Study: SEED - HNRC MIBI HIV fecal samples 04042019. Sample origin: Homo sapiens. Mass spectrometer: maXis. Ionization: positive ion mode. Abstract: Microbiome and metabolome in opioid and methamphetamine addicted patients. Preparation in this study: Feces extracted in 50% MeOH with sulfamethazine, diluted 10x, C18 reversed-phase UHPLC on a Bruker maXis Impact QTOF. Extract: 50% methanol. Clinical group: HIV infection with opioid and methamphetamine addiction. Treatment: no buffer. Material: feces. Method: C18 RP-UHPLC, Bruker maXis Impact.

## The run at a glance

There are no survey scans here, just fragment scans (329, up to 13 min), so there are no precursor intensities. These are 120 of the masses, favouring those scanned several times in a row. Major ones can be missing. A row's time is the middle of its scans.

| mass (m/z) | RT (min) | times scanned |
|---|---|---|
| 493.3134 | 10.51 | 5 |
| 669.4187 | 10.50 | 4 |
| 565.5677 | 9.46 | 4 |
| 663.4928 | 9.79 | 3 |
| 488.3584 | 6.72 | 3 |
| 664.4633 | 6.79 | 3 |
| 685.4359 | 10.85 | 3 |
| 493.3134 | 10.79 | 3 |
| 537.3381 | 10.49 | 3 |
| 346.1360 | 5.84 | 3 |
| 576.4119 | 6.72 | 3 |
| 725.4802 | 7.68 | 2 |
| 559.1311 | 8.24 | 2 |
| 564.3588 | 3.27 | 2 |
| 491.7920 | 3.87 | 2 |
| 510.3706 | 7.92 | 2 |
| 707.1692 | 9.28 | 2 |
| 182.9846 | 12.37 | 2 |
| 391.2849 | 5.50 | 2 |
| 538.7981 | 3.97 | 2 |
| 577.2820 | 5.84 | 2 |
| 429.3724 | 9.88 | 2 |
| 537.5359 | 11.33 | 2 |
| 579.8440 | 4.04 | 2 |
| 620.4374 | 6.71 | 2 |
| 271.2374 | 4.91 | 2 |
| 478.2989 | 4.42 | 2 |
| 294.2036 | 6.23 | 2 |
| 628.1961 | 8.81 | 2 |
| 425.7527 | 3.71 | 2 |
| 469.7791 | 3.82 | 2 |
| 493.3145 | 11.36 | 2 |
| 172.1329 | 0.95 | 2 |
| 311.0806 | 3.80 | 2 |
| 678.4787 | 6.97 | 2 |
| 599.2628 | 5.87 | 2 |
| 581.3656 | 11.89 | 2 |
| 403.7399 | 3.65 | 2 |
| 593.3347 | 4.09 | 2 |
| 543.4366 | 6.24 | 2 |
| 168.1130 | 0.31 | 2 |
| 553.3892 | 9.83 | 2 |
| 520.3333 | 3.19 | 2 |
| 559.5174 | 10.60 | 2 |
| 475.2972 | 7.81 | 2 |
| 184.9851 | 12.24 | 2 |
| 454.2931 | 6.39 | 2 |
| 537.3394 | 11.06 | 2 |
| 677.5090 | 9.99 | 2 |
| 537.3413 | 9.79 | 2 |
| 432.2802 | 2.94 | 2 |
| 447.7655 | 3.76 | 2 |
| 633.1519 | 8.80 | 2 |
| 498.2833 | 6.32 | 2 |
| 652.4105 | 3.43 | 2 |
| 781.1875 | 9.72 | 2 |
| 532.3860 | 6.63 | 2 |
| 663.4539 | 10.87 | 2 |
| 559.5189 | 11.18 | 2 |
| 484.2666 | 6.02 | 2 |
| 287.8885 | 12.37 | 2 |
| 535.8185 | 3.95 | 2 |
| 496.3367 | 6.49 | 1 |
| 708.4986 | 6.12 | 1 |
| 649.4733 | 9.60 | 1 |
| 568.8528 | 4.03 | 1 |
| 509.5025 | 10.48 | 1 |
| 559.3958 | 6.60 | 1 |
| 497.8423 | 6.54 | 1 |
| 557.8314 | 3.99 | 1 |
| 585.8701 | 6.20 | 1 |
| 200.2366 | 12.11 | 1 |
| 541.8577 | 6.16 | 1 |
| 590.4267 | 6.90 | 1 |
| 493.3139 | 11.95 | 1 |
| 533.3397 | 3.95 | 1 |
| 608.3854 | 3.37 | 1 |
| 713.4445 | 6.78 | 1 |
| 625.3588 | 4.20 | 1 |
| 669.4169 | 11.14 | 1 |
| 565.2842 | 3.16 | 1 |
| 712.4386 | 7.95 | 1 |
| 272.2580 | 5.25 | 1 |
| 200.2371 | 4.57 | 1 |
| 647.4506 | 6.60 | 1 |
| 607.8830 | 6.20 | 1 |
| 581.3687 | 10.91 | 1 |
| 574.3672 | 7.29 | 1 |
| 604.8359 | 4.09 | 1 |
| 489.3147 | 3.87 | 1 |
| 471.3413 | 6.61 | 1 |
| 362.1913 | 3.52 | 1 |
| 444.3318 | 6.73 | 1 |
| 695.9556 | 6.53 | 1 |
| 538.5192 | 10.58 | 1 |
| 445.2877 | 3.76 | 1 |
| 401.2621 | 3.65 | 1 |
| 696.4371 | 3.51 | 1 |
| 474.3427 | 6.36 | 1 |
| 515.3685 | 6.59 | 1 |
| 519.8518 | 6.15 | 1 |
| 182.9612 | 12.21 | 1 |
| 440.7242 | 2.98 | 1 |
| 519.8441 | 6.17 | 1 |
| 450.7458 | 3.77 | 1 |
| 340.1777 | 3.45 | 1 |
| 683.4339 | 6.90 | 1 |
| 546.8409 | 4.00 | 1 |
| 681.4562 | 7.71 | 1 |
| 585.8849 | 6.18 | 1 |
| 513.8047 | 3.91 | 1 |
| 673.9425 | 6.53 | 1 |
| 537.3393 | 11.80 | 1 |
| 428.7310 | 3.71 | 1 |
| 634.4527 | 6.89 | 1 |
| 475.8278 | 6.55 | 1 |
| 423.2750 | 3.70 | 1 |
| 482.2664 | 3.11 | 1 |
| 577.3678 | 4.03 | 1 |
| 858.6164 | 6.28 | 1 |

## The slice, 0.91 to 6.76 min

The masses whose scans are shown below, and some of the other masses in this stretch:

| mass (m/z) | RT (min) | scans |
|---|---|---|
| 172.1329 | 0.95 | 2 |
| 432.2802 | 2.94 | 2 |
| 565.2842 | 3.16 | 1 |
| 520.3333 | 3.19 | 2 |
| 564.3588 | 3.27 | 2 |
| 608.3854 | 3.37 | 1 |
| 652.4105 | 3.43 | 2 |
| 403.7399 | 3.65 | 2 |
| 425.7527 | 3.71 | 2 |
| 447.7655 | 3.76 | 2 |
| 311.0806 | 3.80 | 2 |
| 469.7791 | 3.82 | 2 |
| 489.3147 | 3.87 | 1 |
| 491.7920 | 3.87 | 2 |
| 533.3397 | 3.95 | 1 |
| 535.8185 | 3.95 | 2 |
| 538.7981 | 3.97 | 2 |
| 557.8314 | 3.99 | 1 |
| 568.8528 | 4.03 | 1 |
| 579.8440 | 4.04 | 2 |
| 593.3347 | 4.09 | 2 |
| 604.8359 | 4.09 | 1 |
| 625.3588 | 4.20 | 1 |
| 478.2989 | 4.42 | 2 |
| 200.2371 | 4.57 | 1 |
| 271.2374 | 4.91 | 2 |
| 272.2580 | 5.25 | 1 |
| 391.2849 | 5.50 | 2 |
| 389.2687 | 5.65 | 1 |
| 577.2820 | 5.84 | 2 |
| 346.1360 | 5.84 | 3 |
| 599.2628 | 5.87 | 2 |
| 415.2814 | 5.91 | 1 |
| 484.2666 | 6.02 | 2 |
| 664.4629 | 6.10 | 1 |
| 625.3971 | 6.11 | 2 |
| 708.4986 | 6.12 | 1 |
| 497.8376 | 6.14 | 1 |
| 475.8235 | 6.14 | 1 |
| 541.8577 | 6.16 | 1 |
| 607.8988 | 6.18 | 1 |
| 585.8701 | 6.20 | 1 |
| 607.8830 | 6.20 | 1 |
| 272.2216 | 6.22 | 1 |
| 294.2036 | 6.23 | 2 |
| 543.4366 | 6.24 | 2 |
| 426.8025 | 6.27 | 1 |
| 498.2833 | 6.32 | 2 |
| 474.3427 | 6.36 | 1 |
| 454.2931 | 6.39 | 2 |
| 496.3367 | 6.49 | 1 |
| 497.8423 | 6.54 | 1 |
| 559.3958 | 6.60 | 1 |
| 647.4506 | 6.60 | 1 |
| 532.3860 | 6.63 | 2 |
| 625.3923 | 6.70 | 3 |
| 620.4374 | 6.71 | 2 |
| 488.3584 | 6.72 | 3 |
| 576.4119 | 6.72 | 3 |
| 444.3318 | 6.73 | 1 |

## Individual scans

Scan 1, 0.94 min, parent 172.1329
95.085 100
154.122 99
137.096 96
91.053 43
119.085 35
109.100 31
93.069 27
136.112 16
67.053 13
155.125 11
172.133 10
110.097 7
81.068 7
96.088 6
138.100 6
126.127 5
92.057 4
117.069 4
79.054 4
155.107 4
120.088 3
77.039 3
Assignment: Putatively gabapentin (C9H17NO2, [M+H]+): NCC1(CC(=O)O)CCCCC1. Class: Carboxylic acids and derivatives.
Peak formulas, by exact mass: 67.053 C5H7+ | 77.039 C6H5+ | 79.054 C6H7+ | 91.053 C7H7+ | 93.069 C7H9+ | 95.085 C7H11+ loss of C2H7NO2 | 109.100 C8H13+ loss of CH5NO2 | 110.097 C7H12N+ loss of C2H6O2 | 119.085 C9H11+ loss of 2 H2O + NH3 | 126.127 C8H16N+ loss of CH2O2 | 136.112 C9H14N+ loss of 2 H2O | 137.096 C9H13O+ loss of H2O + NH3 | 154.122 C9H16NO+ loss of H2O | 155.107 C9H15O2+ loss of NH3 | 172.133 precursor

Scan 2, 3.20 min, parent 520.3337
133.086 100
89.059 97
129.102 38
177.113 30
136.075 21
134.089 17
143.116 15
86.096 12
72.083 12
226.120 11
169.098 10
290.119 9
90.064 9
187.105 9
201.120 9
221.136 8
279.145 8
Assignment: The ion is C22H50NO12+. Likely class: Organooxygen compounds.
Peak formulas, by exact mass: 89.059 C4H9O2+ | 133.086 C6H13O3+ | 177.113 C11H15NO+•

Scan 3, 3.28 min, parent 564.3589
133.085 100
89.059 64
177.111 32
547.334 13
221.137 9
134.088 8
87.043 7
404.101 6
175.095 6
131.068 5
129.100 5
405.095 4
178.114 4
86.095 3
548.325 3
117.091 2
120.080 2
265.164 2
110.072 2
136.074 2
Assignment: C24H50O13, [M+NH4]+: dodecaethylene glycol or an isomer (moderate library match). OCCOCCOCCOCCOCCOCCOCCOCCOCCOCCOCCOCCO. Belongs to Organic oxygen compounds / Organooxygen compounds.
Peak formulas, by exact mass: 87.043 C4H7O2+ | 89.059 C4H9O2+ | 117.091 C6H13O2+ | 133.085 C6H13O3+ | 175.095 C8H15O4+ | 177.111 C8H17O4+ | 221.137 C10H21O5+ | 265.164 C12H25O6+

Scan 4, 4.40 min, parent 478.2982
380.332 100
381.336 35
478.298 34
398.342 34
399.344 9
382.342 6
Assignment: Tentative composition C27H44NO4S+. Likely class: Steroids and steroid derivatives.
Peak formulas, by exact mass: 380.332 C27H42N+ loss of H2O4S | 398.342 C27H44NO+ loss of SO3 | 478.298 precursor

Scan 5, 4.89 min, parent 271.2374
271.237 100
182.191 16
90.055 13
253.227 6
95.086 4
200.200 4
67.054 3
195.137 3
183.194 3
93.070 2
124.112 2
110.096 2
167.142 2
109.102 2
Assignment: Tentative composition C15H31N2O2+.
Peak formulas, by exact mass: 67.054 C5H7+ | 90.055 C3H8NO2+ | 93.070 C7H9+ | 95.086 C7H11+ | 109.102 C8H13+ | 110.096 C7H12N+ | 124.112 C8H14N+ | 167.142 C11H19O+ | 182.191 C12H24N+ loss of C3H7NO2 | 200.200 C12H26NO+ loss of C3H5NO | 253.227 C15H29N2O+ loss of H2O | 271.237 precursor

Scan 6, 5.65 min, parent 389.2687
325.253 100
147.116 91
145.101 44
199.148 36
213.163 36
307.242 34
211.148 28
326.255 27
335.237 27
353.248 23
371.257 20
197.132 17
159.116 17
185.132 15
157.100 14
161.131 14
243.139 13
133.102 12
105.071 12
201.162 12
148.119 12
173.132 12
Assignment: The ion is C24H37O4+. Likely class: Steroids and steroid derivatives.
Peak formulas, by exact mass: 145.101 C11H13+ | 147.116 C11H15+ | 159.116 C12H15+ | 161.131 C12H17+ | 173.132 C13H17+ | 185.132 C14H17+ | 197.132 C15H17+ | 199.148 C15H19+ | 201.162 C15H21+ | 211.148 C16H19+ | 213.163 C16H21+ | 371.257 C24H35O3+ loss of H2O

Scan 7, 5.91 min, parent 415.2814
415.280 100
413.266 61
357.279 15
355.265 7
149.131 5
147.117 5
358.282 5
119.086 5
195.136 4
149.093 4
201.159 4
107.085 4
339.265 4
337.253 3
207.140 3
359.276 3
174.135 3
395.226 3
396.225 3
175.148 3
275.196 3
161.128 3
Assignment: The ion is C24H40NaO4+.

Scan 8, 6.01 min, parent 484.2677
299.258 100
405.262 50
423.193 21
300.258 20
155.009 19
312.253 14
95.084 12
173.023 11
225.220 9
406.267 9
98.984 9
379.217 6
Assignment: Probably LPS 15:0, C21H42NO9P, as [M+H]+.
Peak formulas, by exact mass: 98.984 H4O4P+ | 155.009 C3H8O5P+ | 225.220 C15H29O+ | 299.258 C18H35O3+ | 312.253 C18H34NO3+

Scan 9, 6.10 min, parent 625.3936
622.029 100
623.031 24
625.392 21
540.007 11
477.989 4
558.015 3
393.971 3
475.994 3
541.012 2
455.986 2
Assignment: Tentative composition C34H57O10+. This spectrum alone may not be enough to confirm it. Much of the strong signal is not assigned to this ion.

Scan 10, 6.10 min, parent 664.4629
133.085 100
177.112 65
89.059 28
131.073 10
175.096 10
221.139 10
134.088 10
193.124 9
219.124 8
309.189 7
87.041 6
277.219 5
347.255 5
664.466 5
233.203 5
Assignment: Tentative composition C34H66NO11+.
Candidates for C34H62O11 [M+NH4]+, with the chance of each: Oxtoxynol-10, CC(C)(C)CC(C)(C)c1ccc(OCCOCCOCCOCCOCCOCCOCCOCCOCCOCCO)cc1 (35%) | CCCCCCCCc1ccc(OCCOCCOCCOCCOCCOCCOCCOCCOCCOCCO)cc1 (8%) | CCCCCCCCc1ccccc1OCCOCCOCCOCCOCCOCCOCCOCCOCCOCCO (6%) | CC(C)(C)c1ccc(OCCOCCOCCOCCOCCOCCOCCOCCOCCOCCO)c(C(C)(C)C)c1 (6%) | CCCCCC(C)(C)c1ccc(OCCOCCOCCOCCOCCOCCOCCOCCOCCOCCO)cc1 (5%) | none of these (40%)
Peak formulas, by exact mass: 89.059 C4H9O2+ | 133.085 C6H13O3+ | 175.096 C8H15O4+ | 177.112 C8H17O4+ | 309.189 C14H29O7+ | 664.466 precursor

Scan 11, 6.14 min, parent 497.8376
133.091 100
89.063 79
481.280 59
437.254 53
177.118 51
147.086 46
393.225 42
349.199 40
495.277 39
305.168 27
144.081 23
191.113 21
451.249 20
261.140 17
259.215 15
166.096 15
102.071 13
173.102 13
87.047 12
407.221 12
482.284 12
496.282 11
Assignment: Small ions: 173.102 C6H13N4O2+, 166.096 C8H12N3O+.

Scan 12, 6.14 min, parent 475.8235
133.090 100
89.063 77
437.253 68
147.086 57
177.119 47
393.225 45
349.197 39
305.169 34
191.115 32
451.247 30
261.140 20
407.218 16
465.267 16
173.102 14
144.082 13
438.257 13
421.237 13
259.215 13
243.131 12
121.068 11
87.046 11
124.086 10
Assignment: Small ions: 173.102 C6H13N4O2+, 124.086 C6H10N3+.

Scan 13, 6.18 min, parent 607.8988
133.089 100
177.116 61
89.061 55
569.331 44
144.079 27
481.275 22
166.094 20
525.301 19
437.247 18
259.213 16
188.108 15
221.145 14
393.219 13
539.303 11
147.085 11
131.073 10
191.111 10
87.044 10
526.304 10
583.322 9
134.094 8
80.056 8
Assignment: Small ions: 144.079 C10H10N+, 87.044 C4H7O2+.

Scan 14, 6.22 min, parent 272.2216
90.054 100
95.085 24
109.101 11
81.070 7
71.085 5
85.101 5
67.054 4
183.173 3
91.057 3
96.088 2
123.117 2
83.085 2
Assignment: [M+H]+ of C15H29NO3; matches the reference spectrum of CCCCCCCCCCCC(=O)NC(C)C(=O)O. Ambiguous: N-Dodecanoyl-N-methylglycine fits too.
Peak formulas, by exact mass: 81.070 C6H9+ | 83.085 C6H11+ | 85.101 C6H13+ | 90.054 C3H8NO2+ | 95.085 C7H11+ | 109.101 C8H13+ | 183.173 C12H23O+ loss of C3H7NO2

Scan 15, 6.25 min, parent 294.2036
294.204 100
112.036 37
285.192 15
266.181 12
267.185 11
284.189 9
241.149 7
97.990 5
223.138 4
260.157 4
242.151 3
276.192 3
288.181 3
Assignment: Comes out with scan 14, and together they fit one molecule, C15H29NO3, as [M+H]+ there and [M+Na]+ here. From this scan alone: [M+Na]+ of C15H29NO3; probably N-Dodecanoyl-N-methylglycine, CCCCCCCCCCCC(=O)N(C)CC(=O)O or a near isomer.

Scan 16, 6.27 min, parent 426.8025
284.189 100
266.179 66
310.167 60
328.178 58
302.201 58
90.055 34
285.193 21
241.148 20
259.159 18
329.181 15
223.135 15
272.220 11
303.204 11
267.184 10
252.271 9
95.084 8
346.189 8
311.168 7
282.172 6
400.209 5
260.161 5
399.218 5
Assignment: Small ions: 95.084 C7H11+, 90.055 C3H8NO2+.

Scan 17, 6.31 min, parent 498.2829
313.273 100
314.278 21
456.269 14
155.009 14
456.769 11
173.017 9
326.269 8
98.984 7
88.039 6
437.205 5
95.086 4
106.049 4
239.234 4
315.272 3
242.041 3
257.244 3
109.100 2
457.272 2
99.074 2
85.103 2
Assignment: Probably LPS 16:0, C22H44NO9P, as [M+H]+.
Peak formulas, by exact mass: 88.039 C3H6NO2+ | 98.984 H4O4P+ | 155.009 C3H8O5P+ | 313.273 C19H37O3+ | 326.269 C19H36NO3+ | 456.269 C20H43NO8P+ loss of C2H2O

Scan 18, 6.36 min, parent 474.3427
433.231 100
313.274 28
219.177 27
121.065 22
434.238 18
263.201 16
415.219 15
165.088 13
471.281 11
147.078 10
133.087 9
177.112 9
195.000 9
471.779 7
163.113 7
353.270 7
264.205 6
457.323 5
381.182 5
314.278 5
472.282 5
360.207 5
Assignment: The ion is C25H48NO7+. This scan alone may not settle the call. Much of the strong signal is not assigned to this ion.

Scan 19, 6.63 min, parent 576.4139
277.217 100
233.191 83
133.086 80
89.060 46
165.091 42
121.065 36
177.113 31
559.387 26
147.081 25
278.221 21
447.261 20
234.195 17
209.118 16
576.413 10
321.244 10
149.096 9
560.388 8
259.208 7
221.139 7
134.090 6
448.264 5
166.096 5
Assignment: Mass differences fit NH3 to 559.387. Small ions: 133.086 C6H13O3+, 121.065 C8H9O+, 89.060 C4H9O2+. Possible markers: 133.086 (polyethylene glycol unit), 89.060 (polyethylene glycol unit).

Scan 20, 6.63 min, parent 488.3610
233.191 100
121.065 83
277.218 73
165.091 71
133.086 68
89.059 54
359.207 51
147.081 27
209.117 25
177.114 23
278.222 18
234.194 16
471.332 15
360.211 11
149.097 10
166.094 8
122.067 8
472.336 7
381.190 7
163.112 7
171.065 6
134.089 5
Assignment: Mass differences fit NH3 to 471.332. Small ions: 163.112 C11H15O+, 133.086 C6H13O3+, 121.065 C8H9O+, 89.059 C4H9O2+. Possible markers: 133.086 (polyethylene glycol unit), 89.059 (polyethylene glycol unit).

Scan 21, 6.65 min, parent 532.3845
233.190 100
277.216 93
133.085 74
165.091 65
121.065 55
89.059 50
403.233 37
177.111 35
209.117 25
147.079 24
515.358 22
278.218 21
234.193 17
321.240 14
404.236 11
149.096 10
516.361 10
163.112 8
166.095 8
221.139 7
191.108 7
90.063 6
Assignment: Likely CC(C)(C)CC(C)(C)c1ccc(OCCOCCOCCOCCOCCOCCOCCO)cc1 (C28H50O8, [M+NH4]+). Likely class: Benzene and substituted derivatives.
Candidates for C28H50O8 [M+NH4]+, with the chance of each: CC(C)(C)CC(C)(C)c1ccc(OCCOCCOCCOCCOCCOCCOCCO)cc1 (76%) | none of these (24%)
Peak formulas, by exact mass: 121.065 C8H9O+ | 147.079 C10H11O+ | 149.096 C10H13O+ | 165.091 C10H13O2+ | 209.117 C12H17O3+ | 233.190 C16H25O+ (*CCOc1ccc(C(C)(C)CC(C)(C)C)cc1) | 277.216 C18H29O2+ (*CCOCCOc1ccc(C(C)(C)CC(C)(C)C)cc1) | 515.358 C28H51O8+ loss of NH3

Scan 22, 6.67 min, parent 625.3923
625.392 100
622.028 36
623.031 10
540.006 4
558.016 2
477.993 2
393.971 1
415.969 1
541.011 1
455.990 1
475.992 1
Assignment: The ion is C32H58NaO10+. This ion alone may not settle the call.

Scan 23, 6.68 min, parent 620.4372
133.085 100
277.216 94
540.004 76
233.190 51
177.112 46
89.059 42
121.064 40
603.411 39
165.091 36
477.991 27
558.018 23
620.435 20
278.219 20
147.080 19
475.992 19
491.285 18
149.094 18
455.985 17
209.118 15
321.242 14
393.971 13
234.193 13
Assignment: Tentatively Igepal CA, CC(C)(C)CC(C)(C)c1ccc(OCCOCCOCCOCCOCCOCCOCCOCCOCCO)cc1 (C32H58O10, [M+NH4]+). Likely class: Benzene and substituted derivatives.
Candidates for C32H58O10 [M+NH4]+, with the chance of each: Igepal CA, CC(C)(C)CC(C)(C)c1ccc(OCCOCCOCCOCCOCCOCCOCCOCCOCCO)cc1 (51%) | CCCCCCCCc1ccc(OCCOCCOCCOCCOCCOCCOCCOCCOCCO)cc1 (13%) | CC(C)CCCCCc1ccc(OCCOCCOCCOCCOCCOCCOCCOCCOCCO)cc1 (4%) | none of these (32%)
Peak formulas, by exact mass: 89.059 C4H9O2+ | 121.064 C8H9O+ | 133.085 C6H13O3+ | 147.080 C10H11O+ | 165.091 C10H13O2+ | 177.112 C8H17O4+ | 233.190 C16H25O+ | 277.216 C18H29O2+ | 321.242 C20H33O3+ | 491.285 C24H43O10+ | 603.411 C32H59O10+ loss of NH3 | 620.435 precursor

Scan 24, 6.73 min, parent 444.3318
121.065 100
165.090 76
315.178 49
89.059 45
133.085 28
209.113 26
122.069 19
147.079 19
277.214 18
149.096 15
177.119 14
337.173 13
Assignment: Tentatively CC(C)(C)CC(C)(C)c1ccc(OCCOCCOCCOCCOCCO)cc1 (C24H42O6, [M+NH4]+). Likely class: Benzene and substituted derivatives.
Candidates for C24H42O6 [M+NH4]+, with the chance of each: CC(C)(C)CC(C)(C)c1ccc(OCCOCCOCCOCCOCCO)cc1 (66%) | CCCCCC(C)(C)c1ccc(OCCOCCOCCOCCOCCO)cc1 (4%) | none of these (30%)
Peak formulas, by exact mass: 121.065 C8H9O+ | 149.096 C10H13O+ | 165.090 C10H13O2+ | 315.178 C16H27O6+

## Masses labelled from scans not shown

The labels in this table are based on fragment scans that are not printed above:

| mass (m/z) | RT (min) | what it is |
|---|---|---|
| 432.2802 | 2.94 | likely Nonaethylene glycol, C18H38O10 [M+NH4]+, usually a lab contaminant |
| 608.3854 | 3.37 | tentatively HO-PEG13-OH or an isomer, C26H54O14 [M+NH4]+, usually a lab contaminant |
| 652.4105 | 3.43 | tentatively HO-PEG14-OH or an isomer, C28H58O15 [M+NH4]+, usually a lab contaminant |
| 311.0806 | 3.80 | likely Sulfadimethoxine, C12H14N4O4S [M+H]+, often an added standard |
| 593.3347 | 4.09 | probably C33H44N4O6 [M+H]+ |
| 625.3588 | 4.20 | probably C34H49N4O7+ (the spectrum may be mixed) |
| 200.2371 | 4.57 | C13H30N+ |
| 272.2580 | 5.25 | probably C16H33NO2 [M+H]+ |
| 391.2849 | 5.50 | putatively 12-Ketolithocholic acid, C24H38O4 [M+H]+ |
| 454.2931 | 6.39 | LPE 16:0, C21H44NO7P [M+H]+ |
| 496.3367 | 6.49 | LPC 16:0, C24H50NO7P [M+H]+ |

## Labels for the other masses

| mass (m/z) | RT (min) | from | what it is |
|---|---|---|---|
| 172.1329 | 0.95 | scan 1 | putatively gabapentin, C9H17NO2 [M+H]+ |
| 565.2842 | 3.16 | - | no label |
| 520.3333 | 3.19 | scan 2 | C22H50NO12+, in a PEG-type series, so probably a contaminant |
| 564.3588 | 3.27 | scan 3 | tentatively dodecaethylene glycol or an isomer, C24H50O13 [M+NH4]+, usually a lab contaminant |
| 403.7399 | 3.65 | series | likely a PEG-type polymer or detergent, in a series 44.026 Da apart in neutral mass |
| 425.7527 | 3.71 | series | likely a PEG-type polymer or detergent, in a series 44.026 Da apart in neutral mass |
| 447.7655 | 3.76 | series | likely a PEG-type polymer or detergent, in a series 44.026 Da apart in neutral mass |
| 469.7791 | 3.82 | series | likely a PEG-type polymer or detergent, in a series 44.026 Da apart in neutral mass |
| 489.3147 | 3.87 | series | likely a PEG-type polymer or detergent, in a series 44.026 Da apart in neutral mass |
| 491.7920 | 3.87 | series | likely a PEG-type polymer or detergent, in a series 44.026 Da apart in neutral mass |
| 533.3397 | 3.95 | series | likely a PEG-type polymer or detergent, in a series 44.026 Da apart in neutral mass |
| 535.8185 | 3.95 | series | likely a PEG-type polymer or detergent, in a series 44.026 Da apart in neutral mass |
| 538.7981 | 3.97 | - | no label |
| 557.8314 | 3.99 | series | likely a PEG-type polymer or detergent, in a series 44.026 Da apart in neutral mass |
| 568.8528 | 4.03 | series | likely a PEG-type polymer or detergent, in a series 44.026 Da apart in neutral mass |
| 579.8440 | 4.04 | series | likely a PEG-type polymer or detergent, in a series 44.026 Da apart in neutral mass |
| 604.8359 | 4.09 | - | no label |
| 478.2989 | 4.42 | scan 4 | tentatively C27H44NO4S+ |
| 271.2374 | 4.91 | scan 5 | tentatively C15H31N2O2+ |
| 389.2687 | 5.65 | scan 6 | C24H37O4+ |
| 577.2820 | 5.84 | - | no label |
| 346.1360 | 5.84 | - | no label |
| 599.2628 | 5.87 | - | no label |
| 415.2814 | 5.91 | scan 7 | probably C24H40NaO4+ |
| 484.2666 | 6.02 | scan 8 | likely LPS 15:0, C21H42NO9P [M+H]+ |
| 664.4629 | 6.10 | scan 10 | tentatively C34H66NO11+ |
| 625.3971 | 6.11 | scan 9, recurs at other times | tentatively C34H57O10+ (the spectrum may be mixed) (perhaps background, or a peak's tail) |
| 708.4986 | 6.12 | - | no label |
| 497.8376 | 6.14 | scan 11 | no label |
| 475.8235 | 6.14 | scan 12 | no label |
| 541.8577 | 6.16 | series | likely a PEG-type polymer or detergent, in a series 44.026 Da apart in neutral mass |
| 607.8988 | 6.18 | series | likely a PEG-type polymer or detergent, in a series 44.026 Da apart in neutral mass |
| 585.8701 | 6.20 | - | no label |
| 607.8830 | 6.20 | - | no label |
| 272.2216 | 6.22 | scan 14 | putatively CCCCCCCCCCCC(=O)NC(C)C(=O)O or an isomer, C15H29NO3 [M+H]+ |
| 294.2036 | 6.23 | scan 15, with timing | likely N-Dodecanoyl-N-methylglycine or an isomer, C15H29NO3 [M+Na]+, usually a lab contaminant, though it may just be [M+Na]+ of the molecule that gives 272.2216 (putatively CCCCCCCCCCCC(=O)NC(C)C(=O)O or an isomer) |
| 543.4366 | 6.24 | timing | probably [2M+H]+ of the molecule that gives 272.2216 (putatively CCCCCCCCCCCC(=O)NC(C)C(=O)O or an isomer) |
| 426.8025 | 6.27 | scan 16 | no label |
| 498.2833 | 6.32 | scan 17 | likely LPS 16:0, C22H44NO9P [M+H]+ |
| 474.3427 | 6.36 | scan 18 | probably C25H48NO7+ (the spectrum may be mixed) |
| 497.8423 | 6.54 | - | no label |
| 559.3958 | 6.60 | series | likely a PEG-type polymer or detergent, in a series 44.026 Da apart in neutral mass |
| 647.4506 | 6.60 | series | likely a PEG-type polymer or detergent, in a series 44.026 Da apart in neutral mass |
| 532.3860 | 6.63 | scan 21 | likely CC(C)(C)CC(C)(C)c1ccc(OCCOCCOCCOCCOCCOCCOCCO)cc1, C28H50O8 [M+NH4]+, usually a lab contaminant |
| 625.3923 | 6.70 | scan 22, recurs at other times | probably C32H58NaO10+ (perhaps background, or a peak's tail) |
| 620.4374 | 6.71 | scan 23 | tentatively Igepal CA, C32H58O10 [M+NH4]+, usually a lab contaminant |
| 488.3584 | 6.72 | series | likely a PEG-type polymer or detergent, in a series 44.026 Da apart in neutral mass |
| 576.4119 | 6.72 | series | likely a PEG-type polymer or detergent, in a series 44.026 Da apart in neutral mass |
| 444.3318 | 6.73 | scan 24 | tentatively CC(C)(C)CC(C)(C)c1ccc(OCCOCCOCCOCCOCCO)cc1, C24H42O6 [M+NH4]+, usually a lab contaminant |

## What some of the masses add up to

- At 6.22 min, 2 masses probably come from one molecule, putatively CCCCCCCCCCCC(=O)NC(C)C(=O)O or an isomer (C15H29NO3): 272.2216 [M+H]+ and 543.4366 [2M+H]+.